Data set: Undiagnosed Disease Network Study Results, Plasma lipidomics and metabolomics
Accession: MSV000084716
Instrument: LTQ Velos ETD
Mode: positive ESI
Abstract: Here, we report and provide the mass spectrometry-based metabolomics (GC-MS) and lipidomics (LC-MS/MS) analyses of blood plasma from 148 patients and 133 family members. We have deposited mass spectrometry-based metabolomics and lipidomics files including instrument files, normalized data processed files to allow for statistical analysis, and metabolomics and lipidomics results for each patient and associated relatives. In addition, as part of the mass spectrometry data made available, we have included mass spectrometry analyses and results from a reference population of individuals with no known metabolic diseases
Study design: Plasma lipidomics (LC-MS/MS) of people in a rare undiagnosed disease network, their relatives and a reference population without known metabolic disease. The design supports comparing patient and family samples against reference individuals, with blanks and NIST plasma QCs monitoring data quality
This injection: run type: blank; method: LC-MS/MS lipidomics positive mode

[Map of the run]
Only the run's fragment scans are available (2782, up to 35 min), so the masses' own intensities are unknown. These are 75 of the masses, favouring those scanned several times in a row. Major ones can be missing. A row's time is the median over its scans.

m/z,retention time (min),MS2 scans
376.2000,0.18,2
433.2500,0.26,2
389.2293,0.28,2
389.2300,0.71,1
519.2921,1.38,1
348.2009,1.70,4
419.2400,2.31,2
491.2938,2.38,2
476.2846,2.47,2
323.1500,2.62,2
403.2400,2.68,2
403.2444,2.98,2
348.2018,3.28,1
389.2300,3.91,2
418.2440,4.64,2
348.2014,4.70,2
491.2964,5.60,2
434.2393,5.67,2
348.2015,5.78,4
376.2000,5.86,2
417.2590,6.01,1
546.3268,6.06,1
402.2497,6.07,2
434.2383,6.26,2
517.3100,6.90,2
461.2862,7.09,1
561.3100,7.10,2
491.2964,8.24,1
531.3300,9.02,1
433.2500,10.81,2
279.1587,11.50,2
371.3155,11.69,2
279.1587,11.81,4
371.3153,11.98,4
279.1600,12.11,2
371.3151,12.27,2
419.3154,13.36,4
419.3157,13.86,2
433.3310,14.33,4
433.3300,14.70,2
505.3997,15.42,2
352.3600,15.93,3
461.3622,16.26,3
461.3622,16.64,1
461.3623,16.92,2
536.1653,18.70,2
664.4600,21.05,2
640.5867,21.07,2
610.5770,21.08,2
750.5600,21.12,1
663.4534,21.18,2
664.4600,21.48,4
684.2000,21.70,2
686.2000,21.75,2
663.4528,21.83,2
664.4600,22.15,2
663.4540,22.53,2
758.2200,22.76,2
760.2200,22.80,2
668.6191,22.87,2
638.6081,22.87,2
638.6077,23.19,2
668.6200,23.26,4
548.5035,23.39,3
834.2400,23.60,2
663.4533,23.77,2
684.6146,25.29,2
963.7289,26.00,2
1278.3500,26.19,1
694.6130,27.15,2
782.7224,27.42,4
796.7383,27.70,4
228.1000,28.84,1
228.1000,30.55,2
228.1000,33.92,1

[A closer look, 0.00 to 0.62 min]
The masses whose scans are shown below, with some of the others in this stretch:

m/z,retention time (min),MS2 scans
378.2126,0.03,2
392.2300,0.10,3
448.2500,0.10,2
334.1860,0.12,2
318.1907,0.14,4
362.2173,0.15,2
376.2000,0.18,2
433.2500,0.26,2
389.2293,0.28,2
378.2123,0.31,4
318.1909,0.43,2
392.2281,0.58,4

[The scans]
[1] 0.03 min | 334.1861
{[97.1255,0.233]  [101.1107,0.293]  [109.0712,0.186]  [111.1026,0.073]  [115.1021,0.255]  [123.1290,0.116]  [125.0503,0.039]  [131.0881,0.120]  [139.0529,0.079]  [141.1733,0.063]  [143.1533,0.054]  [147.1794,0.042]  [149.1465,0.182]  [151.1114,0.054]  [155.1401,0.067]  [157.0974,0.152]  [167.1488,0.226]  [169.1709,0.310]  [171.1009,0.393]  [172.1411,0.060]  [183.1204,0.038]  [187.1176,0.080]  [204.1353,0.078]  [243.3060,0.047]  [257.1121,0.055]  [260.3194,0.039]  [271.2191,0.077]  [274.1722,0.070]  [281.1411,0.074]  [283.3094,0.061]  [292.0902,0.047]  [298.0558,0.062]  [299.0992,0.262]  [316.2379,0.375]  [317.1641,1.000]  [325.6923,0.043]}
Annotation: Small ions: 157.0974 C7H13N2O2+, 151.1114 C10H15O+. No confident formula. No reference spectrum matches.

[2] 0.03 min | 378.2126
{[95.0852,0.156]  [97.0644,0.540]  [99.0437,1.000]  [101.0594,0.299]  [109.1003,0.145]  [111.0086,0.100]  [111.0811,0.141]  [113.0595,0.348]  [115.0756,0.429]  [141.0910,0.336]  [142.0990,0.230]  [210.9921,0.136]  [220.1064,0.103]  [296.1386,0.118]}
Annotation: Ion formula probably C17H32NO8+. The call may need more than this one scan.
Peaks: 141.0910: C8H13O2+; 115.0756: C6H11O2+; 113.0595: C6H9O2+; 111.0811: C7H11O+; 111.0086: C5H3O3+; 109.1003: C8H13+; 101.0594: C5H9O2+; 99.0437: C5H7O2+; 97.0644: C6H9O+; 95.0852: C7H11+

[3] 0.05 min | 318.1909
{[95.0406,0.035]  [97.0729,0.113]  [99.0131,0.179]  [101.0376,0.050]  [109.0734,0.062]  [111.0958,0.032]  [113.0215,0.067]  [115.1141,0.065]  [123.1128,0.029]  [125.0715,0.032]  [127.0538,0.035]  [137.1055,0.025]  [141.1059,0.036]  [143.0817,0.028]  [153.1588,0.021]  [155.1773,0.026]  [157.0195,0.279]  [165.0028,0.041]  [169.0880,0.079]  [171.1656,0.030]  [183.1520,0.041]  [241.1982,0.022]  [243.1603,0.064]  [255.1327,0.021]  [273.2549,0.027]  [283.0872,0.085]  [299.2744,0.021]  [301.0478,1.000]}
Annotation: Composition C15H28NO6+; not identified further. This scan alone may not settle the call. Much of the strong signal is not assigned to this ion.

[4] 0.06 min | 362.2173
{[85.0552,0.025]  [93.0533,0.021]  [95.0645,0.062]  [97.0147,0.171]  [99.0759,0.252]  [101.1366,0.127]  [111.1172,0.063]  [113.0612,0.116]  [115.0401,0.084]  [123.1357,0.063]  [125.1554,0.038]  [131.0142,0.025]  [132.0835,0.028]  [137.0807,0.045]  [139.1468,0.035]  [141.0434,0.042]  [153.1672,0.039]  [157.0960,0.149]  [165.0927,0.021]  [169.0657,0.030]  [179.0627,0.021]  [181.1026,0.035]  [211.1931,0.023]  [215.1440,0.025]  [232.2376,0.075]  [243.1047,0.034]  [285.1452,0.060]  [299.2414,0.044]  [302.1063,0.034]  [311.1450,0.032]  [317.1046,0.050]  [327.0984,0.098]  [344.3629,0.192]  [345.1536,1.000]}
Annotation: Composition C17H32NO7+; not identified further. This scan alone may not settle the call. Much of the strong signal is not assigned to this ion.

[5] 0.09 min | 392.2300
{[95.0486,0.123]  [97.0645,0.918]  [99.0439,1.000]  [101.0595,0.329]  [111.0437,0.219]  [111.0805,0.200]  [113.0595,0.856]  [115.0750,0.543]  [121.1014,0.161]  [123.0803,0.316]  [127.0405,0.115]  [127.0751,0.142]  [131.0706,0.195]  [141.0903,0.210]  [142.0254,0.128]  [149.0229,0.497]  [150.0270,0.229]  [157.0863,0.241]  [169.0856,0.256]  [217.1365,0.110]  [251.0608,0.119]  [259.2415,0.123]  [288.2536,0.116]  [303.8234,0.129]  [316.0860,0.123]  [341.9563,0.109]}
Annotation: Small ions: 157.0863 C8H13O3+, 149.0229 C8H5O3+, 131.0706 C6H11O3+, 127.0751 C7H11O2+, 123.0803 C8H11O+, 121.1014 C9H13+, 115.0750 C6H11O2+, 113.0595 C6H9O2+, 111.0805 C7H11O+, 111.0437 C6H7O2+, 101.0595 C5H9O2+, 99.0439 C5H7O2+, 97.0645 C6H9O+. No confident formula. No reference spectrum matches.

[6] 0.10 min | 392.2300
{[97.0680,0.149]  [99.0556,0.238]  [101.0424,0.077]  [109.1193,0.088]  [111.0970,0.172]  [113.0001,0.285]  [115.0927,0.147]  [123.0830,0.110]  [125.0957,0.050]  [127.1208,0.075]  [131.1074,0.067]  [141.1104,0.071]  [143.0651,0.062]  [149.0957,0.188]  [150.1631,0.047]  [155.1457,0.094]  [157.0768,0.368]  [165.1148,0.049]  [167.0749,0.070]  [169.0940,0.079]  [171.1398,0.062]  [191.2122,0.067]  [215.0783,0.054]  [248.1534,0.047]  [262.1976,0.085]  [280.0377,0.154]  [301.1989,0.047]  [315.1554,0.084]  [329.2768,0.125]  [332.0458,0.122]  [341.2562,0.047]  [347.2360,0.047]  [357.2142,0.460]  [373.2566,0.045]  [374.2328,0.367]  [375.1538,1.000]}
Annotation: Small ions: 149.0957 C10H13O+, 125.0957 C8H13O+, 99.0556 C4H7N2O+. No confident formula. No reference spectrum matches.

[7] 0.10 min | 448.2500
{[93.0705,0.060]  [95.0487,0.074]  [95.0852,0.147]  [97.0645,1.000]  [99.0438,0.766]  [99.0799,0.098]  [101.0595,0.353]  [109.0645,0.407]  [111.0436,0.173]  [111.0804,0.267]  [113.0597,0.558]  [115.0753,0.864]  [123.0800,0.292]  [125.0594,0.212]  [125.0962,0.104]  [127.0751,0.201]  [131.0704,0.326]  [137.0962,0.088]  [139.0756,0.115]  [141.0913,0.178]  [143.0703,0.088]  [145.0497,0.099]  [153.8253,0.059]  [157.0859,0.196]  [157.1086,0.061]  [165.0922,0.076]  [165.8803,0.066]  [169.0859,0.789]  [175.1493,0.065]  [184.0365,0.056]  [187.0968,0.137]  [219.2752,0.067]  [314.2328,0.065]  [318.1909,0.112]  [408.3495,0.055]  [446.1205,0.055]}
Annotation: Small ions: 169.0859 C9H13O3+, 157.1086 C6H13N4O+, 157.0859 C8H13O3+, 145.0497 C6H9O4+, 143.0703 C7H11O3+, 141.0913 C8H13O2+, 139.0756 C8H11O2+, 137.0962 C9H13O+, 131.0704 C6H11O3+, 127.0751 C7H11O2+, 125.0962 C8H13O+, 125.0594 C7H9O2+, 123.0800 C8H11O+, 115.0753 C6H11O2+, 113.0597 C6H9O2+, 111.0804 C7H11O+, 111.0436 C6H7O2+, 109.0645 C7H9O+, 101.0595 C5H9O2+, 99.0438 C5H7O2+, 97.0645 C6H9O+, 95.0852 C7H11+, 95.0487 C6H7O+. No confident formula. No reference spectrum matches.

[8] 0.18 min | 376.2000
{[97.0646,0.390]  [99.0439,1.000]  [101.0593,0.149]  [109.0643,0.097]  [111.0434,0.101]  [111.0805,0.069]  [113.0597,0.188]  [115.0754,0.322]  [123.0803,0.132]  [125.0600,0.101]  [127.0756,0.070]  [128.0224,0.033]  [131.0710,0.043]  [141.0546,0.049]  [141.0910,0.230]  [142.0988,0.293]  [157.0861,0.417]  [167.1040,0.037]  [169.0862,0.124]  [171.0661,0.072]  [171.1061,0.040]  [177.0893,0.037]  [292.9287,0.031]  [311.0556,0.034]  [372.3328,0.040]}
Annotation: Small ions: 171.0661 C9H7N4+, 169.0862 C9H13O3+, 157.0861 C8H13O3+, 141.0910 C8H13O2+, 127.0756 C7H11O2+, 125.0600 C7H9O2+, 123.0803 C8H11O+, 115.0754 C6H11O2+, 113.0597 C6H9O2+, 111.0805 C7H11O+, 101.0593 C5H9O2+, 99.0439 C5H7O2+, 97.0646 C6H9O+. No confident formula. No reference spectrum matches.

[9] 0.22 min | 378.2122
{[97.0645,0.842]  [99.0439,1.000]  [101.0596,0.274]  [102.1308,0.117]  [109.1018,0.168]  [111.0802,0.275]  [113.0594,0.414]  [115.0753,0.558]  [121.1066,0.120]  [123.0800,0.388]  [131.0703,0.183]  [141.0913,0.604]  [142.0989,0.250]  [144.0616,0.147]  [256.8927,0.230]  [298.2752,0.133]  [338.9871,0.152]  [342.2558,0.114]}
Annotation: Ion formula probably C17H32NO8+. The call may need more than this one scan.
Peaks: 141.0913: C8H13O2+; 131.0703: C6H11O3+; 123.0800: C8H11O+; 115.0753: C6H11O2+; 113.0594: C6H9O2+; 111.0802: C7H11O+; 109.1018: C8H13+; 101.0596: C5H9O2+; 99.0439: C5H7O2+; 97.0645: C6H9O+

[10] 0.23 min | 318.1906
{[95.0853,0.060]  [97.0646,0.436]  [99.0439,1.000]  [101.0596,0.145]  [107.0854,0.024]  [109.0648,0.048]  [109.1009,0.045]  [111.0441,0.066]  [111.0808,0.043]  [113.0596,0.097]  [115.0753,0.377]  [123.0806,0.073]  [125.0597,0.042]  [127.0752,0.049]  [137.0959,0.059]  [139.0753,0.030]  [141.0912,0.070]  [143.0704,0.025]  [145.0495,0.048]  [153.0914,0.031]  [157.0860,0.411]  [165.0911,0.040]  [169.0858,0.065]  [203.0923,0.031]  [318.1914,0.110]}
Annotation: C15H28NO6+; most likely C15H24O6 as [M+NH4]+. No structure assigned.
Structure candidates for C15H24O6 [M+NH4]+, most likely first: CC=COC1C(C2COC(C)(C)O2)OC2OC(C)(C)OC21: 11%; something else: 89%
Peaks: 318.1914: C15H28NO6+ precursor; 169.0858: C9H13O3+ loss of C6H15NO3; 165.0911: C10H13O2+; 157.0860: C8H13O3+ loss of C7H15NO3; 145.0495: C6H9O4+ loss of C9H19NO2; 141.0912: C8H13O2+ loss of C7H15NO4; 137.0959: C9H13O+ loss of C6H15NO5; 127.0752: C7H11O2+ loss of C8H17NO4; 125.0597: C7H9O2+ loss of C8H19NO4; 123.0806: C8H11O+ loss of C7H17NO5; 115.0753: C6H11O2+; 113.0596: C6H9O2+; 111.0808: C7H11O+; 111.0441: C6H7O2+; 109.1009: C8H13+; 109.0648: C7H9O+; 101.0596: C5H9O2+; 99.0439: C5H7O2+; 97.0646: C6H9O+; 95.0853: C7H11+

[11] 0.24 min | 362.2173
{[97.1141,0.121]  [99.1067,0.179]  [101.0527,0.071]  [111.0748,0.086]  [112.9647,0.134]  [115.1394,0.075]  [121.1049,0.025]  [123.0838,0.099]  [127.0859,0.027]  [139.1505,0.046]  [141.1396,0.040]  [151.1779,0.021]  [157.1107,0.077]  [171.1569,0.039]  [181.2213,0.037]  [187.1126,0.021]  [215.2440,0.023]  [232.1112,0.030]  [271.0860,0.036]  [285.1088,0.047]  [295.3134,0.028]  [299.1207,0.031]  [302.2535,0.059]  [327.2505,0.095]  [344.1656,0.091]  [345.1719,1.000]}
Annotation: Composition C17H32NO7+; not identified further. This scan alone may not settle the call. Much of the strong signal is not assigned to this ion.

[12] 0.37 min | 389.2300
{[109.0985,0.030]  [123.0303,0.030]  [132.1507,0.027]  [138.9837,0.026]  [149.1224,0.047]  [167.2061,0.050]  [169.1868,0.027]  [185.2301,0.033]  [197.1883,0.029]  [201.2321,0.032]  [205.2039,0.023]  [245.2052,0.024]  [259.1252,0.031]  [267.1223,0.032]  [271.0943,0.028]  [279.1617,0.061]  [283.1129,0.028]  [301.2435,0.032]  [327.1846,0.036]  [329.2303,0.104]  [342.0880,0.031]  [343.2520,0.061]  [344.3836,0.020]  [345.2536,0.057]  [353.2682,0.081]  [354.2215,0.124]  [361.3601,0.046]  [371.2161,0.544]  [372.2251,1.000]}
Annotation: Ion formula probably C21H34NaO5+.

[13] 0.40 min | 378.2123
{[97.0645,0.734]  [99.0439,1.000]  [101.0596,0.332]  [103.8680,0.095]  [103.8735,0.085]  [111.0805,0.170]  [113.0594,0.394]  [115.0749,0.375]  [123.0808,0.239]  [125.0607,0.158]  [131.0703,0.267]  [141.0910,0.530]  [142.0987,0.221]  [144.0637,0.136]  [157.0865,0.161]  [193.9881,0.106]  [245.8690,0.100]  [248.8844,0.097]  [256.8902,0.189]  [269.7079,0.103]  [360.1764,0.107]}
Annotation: Ion formula probably C17H32NO8+. The call may need more than this one scan.
Peaks: 157.0865: C8H13O3+; 141.0910: C8H13O2+; 131.0703: C6H11O3+; 125.0607: C7H9O2+; 123.0808: C8H11O+; 115.0749: C6H11O2+; 113.0594: C6H9O2+; 111.0805: C7H11O+; 101.0596: C5H9O2+; 99.0439: C5H7O2+; 97.0645: C6H9O+

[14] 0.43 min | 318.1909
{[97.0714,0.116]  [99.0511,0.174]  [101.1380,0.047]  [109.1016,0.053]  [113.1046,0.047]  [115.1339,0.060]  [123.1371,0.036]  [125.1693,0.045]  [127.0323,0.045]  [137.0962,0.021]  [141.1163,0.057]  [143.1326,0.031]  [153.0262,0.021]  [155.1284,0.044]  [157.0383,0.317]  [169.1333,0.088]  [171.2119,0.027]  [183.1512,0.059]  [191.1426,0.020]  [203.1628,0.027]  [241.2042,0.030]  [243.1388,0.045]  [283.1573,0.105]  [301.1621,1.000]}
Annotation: Ion formula probably C15H28NO6+. This scan alone may not settle the call.

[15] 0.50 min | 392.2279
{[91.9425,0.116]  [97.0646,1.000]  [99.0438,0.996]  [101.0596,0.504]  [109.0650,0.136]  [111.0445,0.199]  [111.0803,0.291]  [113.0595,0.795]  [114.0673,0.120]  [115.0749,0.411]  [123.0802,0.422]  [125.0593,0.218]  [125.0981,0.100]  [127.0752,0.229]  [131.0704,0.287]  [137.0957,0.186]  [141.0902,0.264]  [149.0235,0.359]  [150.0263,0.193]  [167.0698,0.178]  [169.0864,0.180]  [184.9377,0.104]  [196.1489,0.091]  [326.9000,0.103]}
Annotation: Ion formula probably C18H34NO8+.
Peaks: 169.0864: C9H13O3+; 167.0698: C9H11O3+; 149.0235: C8H5O3+; 141.0902: C8H13O2+; 137.0957: C9H13O+; 131.0704: C6H11O3+; 127.0752: C7H11O2+; 125.0593: C7H9O2+; 123.0802: C8H11O+; 115.0749: C6H11O2+; 113.0595: C6H9O2+; 111.0803: C7H11O+; 111.0445: C6H7O2+; 109.0650: C7H9O+; 101.0596: C5H9O2+; 99.0438: C5H7O2+; 97.0646: C6H9O+

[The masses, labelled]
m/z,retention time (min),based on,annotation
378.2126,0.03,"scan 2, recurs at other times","tentatively C17H32NO8+ (perhaps background, or a peak's tail)"
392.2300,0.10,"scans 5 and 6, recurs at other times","no label (perhaps background, or a peak's tail)"
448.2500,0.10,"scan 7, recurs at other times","no label (perhaps background, or a peak's tail)"
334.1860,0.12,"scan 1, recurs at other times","no label (perhaps background, or a peak's tail)"
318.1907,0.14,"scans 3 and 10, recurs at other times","probably C15H24O6 [M+NH4]+ (perhaps background, or a peak's tail)"
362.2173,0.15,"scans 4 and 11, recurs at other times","probably C17H32NO7+ (the spectrum may be mixed) (perhaps background, or a peak's tail)"
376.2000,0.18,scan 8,no label
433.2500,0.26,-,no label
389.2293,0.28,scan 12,tentatively C21H34NaO5+
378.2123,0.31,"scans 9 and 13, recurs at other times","tentatively C17H32NO8+ (perhaps background, or a peak's tail)"
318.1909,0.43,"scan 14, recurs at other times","tentatively C15H28NO6+ (perhaps background, or a peak's tail)"
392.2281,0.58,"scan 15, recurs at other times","tentatively C18H34NO8+ (perhaps background, or a peak's tail)"